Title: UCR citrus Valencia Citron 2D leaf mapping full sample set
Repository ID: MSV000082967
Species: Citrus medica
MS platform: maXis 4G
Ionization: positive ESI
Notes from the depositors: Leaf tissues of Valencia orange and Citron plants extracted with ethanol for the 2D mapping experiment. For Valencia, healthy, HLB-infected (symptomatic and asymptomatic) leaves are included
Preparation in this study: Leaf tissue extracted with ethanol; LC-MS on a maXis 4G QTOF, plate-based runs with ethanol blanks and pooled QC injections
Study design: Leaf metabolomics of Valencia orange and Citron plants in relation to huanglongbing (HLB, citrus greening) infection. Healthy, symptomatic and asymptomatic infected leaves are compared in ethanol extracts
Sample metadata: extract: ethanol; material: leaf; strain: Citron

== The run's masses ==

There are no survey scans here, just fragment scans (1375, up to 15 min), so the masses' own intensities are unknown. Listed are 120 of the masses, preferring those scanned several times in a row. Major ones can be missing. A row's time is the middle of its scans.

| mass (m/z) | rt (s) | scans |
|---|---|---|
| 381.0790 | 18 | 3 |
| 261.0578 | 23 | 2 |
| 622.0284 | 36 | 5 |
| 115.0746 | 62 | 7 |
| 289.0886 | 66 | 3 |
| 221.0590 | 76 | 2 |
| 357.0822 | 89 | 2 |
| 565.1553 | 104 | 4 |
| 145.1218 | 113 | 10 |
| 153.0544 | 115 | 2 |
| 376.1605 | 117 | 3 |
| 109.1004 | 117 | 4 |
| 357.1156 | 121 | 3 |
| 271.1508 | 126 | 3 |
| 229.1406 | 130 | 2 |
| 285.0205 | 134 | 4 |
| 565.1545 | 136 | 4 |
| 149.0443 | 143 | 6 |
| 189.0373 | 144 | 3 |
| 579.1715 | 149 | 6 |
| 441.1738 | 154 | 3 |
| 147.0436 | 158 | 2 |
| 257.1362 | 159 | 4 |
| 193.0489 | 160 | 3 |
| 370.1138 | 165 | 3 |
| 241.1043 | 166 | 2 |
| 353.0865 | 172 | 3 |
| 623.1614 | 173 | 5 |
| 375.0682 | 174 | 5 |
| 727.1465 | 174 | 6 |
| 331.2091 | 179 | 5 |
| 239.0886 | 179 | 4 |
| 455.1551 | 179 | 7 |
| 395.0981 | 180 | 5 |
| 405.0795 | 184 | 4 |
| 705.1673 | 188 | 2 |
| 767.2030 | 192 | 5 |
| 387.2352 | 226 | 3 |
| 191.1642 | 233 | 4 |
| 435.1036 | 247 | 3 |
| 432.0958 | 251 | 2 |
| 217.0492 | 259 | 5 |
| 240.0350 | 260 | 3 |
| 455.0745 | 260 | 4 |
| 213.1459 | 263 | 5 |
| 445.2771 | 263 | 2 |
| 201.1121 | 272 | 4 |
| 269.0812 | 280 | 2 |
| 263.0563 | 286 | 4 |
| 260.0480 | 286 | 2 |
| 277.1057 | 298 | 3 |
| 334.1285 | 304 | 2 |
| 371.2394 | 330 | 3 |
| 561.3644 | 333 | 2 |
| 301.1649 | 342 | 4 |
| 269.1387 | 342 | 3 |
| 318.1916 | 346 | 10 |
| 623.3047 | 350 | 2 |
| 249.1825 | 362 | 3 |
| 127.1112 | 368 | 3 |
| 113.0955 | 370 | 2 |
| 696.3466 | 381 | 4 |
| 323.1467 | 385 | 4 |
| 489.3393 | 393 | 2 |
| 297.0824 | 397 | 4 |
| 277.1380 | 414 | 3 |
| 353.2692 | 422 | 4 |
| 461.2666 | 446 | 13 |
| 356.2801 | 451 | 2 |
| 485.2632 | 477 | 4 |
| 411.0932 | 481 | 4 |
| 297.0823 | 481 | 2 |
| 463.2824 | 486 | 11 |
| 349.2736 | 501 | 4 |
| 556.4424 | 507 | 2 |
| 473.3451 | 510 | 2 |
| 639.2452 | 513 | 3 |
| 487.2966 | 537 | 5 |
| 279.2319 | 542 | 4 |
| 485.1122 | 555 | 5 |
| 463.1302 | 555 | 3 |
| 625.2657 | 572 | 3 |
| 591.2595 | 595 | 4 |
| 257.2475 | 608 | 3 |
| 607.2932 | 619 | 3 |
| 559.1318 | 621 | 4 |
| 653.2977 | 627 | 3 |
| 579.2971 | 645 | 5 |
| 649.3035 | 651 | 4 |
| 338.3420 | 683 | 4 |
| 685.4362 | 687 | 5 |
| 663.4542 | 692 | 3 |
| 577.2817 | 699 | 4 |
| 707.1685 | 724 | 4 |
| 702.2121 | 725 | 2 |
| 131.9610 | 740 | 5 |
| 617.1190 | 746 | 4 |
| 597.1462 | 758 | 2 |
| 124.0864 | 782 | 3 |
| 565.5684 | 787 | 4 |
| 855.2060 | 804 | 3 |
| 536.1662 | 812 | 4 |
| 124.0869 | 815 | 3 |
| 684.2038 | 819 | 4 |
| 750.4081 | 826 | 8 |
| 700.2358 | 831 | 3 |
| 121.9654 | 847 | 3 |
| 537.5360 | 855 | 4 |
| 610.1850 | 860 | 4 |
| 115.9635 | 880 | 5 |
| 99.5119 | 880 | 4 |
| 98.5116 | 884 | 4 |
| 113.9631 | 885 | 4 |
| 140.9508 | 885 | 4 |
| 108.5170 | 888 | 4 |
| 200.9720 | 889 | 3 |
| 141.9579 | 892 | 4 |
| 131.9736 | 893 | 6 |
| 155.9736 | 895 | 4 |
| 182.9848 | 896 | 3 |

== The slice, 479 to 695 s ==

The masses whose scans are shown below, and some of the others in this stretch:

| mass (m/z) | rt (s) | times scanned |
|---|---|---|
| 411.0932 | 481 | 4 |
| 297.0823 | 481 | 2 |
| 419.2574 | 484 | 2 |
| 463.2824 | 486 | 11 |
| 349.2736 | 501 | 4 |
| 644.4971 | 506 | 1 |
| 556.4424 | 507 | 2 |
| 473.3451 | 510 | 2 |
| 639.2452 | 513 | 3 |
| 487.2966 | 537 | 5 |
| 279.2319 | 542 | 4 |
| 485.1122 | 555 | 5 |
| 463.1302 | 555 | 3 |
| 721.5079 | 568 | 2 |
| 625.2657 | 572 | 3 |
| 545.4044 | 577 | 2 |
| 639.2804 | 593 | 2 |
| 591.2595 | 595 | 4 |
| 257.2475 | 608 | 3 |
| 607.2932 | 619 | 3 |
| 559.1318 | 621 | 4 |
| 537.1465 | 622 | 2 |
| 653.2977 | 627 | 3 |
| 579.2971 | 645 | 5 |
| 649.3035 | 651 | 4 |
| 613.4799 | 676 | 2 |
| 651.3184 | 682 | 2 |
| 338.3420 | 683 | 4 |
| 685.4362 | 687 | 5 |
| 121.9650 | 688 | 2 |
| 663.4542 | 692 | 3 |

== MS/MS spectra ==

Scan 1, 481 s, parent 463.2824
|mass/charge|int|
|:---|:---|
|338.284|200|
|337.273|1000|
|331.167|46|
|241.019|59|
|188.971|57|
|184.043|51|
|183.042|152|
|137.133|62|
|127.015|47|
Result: [M+H]+ of C23H43O7P; probably CCCCCC=CCC=CCCCCCCCC(=O)OCC(O)COP(=O)(O)OCC or a near isomer. Confidence 0.72. Class: Glycerophospholipids.
Fragment ions:
  127.015 = C2H8O4P+
  137.133 = C10H17+
  331.167 = C16H28O5P+
  337.273 = C21H37O3+

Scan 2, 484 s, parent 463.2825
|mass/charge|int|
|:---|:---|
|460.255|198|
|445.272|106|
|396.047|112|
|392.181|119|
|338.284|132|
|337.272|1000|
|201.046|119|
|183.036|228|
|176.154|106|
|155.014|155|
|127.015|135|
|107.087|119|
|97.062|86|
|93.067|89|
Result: [M+H]+ of C23H43O7P; probably CCCCCC=CCC=CCCCCCCCC(=O)OCC(O)COP(=O)(O)OCC or a near isomer. Confidence 0.72. Class: Glycerophospholipids.
Fragment ions:
  107.087 = C8H11+
  127.015 = C2H8O4P+
  337.272 = C21H37O3+
  445.272 = C23H42O6P+ (loss of H2O)

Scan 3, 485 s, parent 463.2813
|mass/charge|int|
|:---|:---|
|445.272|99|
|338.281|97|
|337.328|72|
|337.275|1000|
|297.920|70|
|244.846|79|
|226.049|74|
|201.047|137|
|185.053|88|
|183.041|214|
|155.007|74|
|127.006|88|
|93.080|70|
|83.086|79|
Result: [M+H]+ of C23H43O7P; probably CCCCCC=CCC=CCCCCCCCC(=O)OCC(O)COP(=O)(O)OCC or a near isomer. Confidence 0.71. Class: Glycerophospholipids.
Fragment ions:
  83.086 = C6H11+
  183.041 = C5H12O5P+
  337.275 = C21H37O3+
  445.272 = C23H42O6P+ (loss of H2O)

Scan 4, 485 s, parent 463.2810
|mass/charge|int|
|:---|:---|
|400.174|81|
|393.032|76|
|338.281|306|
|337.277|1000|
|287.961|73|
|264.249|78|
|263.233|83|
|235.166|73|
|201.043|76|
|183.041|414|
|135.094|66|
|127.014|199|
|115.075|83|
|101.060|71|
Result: Tentative composition C23H44O7P+.

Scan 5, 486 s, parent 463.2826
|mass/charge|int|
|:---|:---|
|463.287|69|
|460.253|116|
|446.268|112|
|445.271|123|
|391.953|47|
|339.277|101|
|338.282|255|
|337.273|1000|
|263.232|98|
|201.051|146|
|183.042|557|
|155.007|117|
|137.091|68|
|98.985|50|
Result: C23H44O7P+; most likely C23H43O7P as [M+H]+. No structure assigned. Confidence 0.92. Class: Glycerophospholipids.
Ranked candidates for C23H43O7P [M+H]+:
  CCCCCC=CCC=CCCCCCCCC(=O)OCC(O)COP(=O)(O)OCC 0.50
  CCCCCC=CCC=CCCCCCCCC(=O)OCC(O)COP(=O)(OC)OC (in silico) 0.04
  CCCCCC=CCC=CCCCCCCCC(=O)OC(CO)COP(=O)(O)OCC (in silico) 0.03
  not listed 0.43
Fragment ions:
  183.042 = C5H12O5P+
  201.051 = C5H14O6P+
  337.273 = C21H37O3+
  445.271 = C23H42O6P+ (loss of H2O)

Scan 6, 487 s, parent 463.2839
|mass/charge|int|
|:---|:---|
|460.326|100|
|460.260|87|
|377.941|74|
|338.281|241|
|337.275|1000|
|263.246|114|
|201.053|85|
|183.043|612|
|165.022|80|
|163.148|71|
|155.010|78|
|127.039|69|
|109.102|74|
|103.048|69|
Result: [M+H]+ of C23H43O7P; probably CCCCCC=CCC=CCCCCCCCC(=O)OCC(O)COP(=O)(O)OCC or a near isomer. Confidence 0.71.
Fragment ions:
  109.102 = C8H13+
  127.039 = C6H7O3+
  155.010 = C3H8O5P+
  163.148 = C12H19+
  183.043 = C12H7O2+
  337.275 = C21H37O3+

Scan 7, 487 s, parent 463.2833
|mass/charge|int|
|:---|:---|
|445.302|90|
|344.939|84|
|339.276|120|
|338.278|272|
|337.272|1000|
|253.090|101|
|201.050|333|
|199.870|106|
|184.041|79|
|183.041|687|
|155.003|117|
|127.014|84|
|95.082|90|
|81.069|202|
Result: Tentative composition C23H44O7P+. Confidence 0.58.
Ranked candidates for C23H43O7P [M+H]+:
  CCCCCC=CCC=CCCCCCCCC(=O)OCC(O)COP(=O)(O)OCC 0.38
  not listed 0.62
Fragment ions:
  81.069 = C6H9+
  127.014 = C2H8O4P+
  183.041 = C5H12O5P+
  201.050 = C5H14O6P+
  337.272 = C21H37O3+

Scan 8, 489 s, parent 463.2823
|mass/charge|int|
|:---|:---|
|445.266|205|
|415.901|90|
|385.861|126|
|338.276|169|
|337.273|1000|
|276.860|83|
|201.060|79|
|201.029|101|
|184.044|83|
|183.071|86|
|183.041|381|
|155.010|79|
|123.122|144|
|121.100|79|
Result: [M+H]+ of C23H43O7P; probably CCCCCC=CCC=CCCCCCCCC(=O)OCC(O)COP(=O)(O)OCC or a near isomer. Confidence 0.71. Class: Glycerophospholipids.
Fragment ions:
  121.100 = C9H13+
  155.010 = C3H8O5P+
  183.041 = C5H12O5P+
  201.029 = C8H10O4P+
  337.273 = C21H37O3+

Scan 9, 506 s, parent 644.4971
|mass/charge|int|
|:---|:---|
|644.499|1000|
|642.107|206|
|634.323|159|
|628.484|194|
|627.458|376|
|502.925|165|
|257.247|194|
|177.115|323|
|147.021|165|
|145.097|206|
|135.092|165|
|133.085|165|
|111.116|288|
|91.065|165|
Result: Candidate ion formulas, none certain: C36H71NO6P+ 0.09.

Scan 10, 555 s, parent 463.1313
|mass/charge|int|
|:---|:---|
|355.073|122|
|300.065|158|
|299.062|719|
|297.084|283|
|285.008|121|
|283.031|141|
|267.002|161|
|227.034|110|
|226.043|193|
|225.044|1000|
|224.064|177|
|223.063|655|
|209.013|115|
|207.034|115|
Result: Likely siloxane background ion. Confidence 0.92.

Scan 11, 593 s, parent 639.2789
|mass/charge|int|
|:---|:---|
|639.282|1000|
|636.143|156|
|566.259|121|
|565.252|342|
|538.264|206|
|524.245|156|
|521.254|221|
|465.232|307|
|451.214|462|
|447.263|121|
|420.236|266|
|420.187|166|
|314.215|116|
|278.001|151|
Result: Candidate ion formulas, none certain: C28H48O14P+ 0.22.

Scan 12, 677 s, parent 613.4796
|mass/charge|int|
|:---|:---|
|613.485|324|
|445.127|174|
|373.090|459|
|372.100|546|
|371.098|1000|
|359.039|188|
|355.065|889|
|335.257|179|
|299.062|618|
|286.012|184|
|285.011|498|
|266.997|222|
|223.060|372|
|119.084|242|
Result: Tentative composition C39H65O5+. This scan alone may not settle the call. Much of the strong signal is not assigned to this ion.

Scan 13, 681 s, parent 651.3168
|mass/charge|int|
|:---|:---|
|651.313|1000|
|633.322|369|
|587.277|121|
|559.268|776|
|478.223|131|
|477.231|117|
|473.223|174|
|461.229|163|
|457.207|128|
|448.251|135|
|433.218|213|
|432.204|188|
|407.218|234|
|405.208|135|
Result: Tentative composition C38H43N4O6+. This scan alone may not settle the call. Confidence 0.77.
Fragment ions:
  432.204 = C29H26N3O+
  478.223 = C28H32NO6+
  559.268 = C35H35N4O3+ (loss of C3H8O3)
  651.313 = precursor

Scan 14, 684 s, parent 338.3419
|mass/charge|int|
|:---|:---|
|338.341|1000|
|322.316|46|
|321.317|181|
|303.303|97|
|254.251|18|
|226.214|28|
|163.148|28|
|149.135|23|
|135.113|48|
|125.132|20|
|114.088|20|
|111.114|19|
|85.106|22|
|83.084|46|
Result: Composition C22H44NO+; not identified further. This scan alone may not settle the call.

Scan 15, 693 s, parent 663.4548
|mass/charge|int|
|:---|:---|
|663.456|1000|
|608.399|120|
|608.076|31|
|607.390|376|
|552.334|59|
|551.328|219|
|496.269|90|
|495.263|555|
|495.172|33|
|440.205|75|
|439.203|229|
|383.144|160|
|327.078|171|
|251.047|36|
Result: Tentative: Tris(2,4-di-tert-butylphenyl)phosphate (C42H63O4P, [M+H]+), CC(C)(C)c1ccc(OP(=O)(Oc2ccc(C(C)(C)C)cc2C(C)(C)C)Oc2ccc(C(C)(C)C)cc2C(C)(C)C)c(C(C)(C)C)c1, or a close isomer. Belongs to Organic acids and derivatives > Organic phosphoric acids and derivatives.
Fragment ions:
  439.203 = C26H32O4P+
  495.263 = C30H40O4P+
  551.328 = C34H48O4P+
  607.390 = C38H56O4P+ (loss of C4H8)
  663.456 = precursor

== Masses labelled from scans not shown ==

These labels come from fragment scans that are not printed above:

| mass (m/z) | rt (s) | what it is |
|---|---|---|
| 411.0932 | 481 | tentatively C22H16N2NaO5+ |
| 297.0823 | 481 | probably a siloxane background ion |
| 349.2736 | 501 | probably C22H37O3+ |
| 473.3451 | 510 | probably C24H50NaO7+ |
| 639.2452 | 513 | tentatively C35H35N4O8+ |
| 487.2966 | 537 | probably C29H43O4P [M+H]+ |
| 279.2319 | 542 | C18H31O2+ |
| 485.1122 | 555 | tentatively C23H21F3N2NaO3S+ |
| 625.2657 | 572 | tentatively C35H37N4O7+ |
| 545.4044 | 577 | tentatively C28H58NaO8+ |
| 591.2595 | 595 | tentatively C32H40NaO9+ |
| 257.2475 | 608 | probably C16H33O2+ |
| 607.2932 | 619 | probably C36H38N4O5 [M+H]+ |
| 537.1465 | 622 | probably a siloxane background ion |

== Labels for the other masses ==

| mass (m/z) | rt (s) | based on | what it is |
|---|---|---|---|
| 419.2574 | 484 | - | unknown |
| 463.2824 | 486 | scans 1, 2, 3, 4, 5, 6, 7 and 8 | likely CCCCCC=CCC=CCCCCCCCC(=O)OCC(O)COP(=O)(O)OCC or an isomer, C23H43O7P [M+H]+ |
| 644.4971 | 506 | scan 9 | unknown |
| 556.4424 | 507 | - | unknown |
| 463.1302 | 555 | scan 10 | probably a siloxane background ion |
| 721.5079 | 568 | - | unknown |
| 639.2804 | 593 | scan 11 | unknown |
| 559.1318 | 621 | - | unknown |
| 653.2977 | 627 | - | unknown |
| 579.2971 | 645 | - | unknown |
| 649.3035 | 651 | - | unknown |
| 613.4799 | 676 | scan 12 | tentatively C39H65O5+ (the spectrum may be mixed) |
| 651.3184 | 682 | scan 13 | tentatively C38H43N4O6+ |
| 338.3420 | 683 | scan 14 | probably C22H44NO+ |
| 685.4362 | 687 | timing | probably [M+Na]+ of the molecule that gives 663.4542 (tentatively Tris(2,4-di-tert-butylphenyl)phosphate or an isomer), usually a lab contaminant |
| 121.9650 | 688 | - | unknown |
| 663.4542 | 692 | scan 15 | tentatively Tris(2,4-di-tert-butylphenyl)phosphate or an isomer, C42H63O4P [M+H]+, usually a lab contaminant |

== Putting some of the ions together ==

- At 692 s, 2 masses probably come from one molecule, tentatively Tris(2,4-di-tert-butylphenyl)phosphate or an isomer (C42H63O4P), usually a lab contaminant: 663.4542 [M+H]+ and 685.4362 [M+Na]+.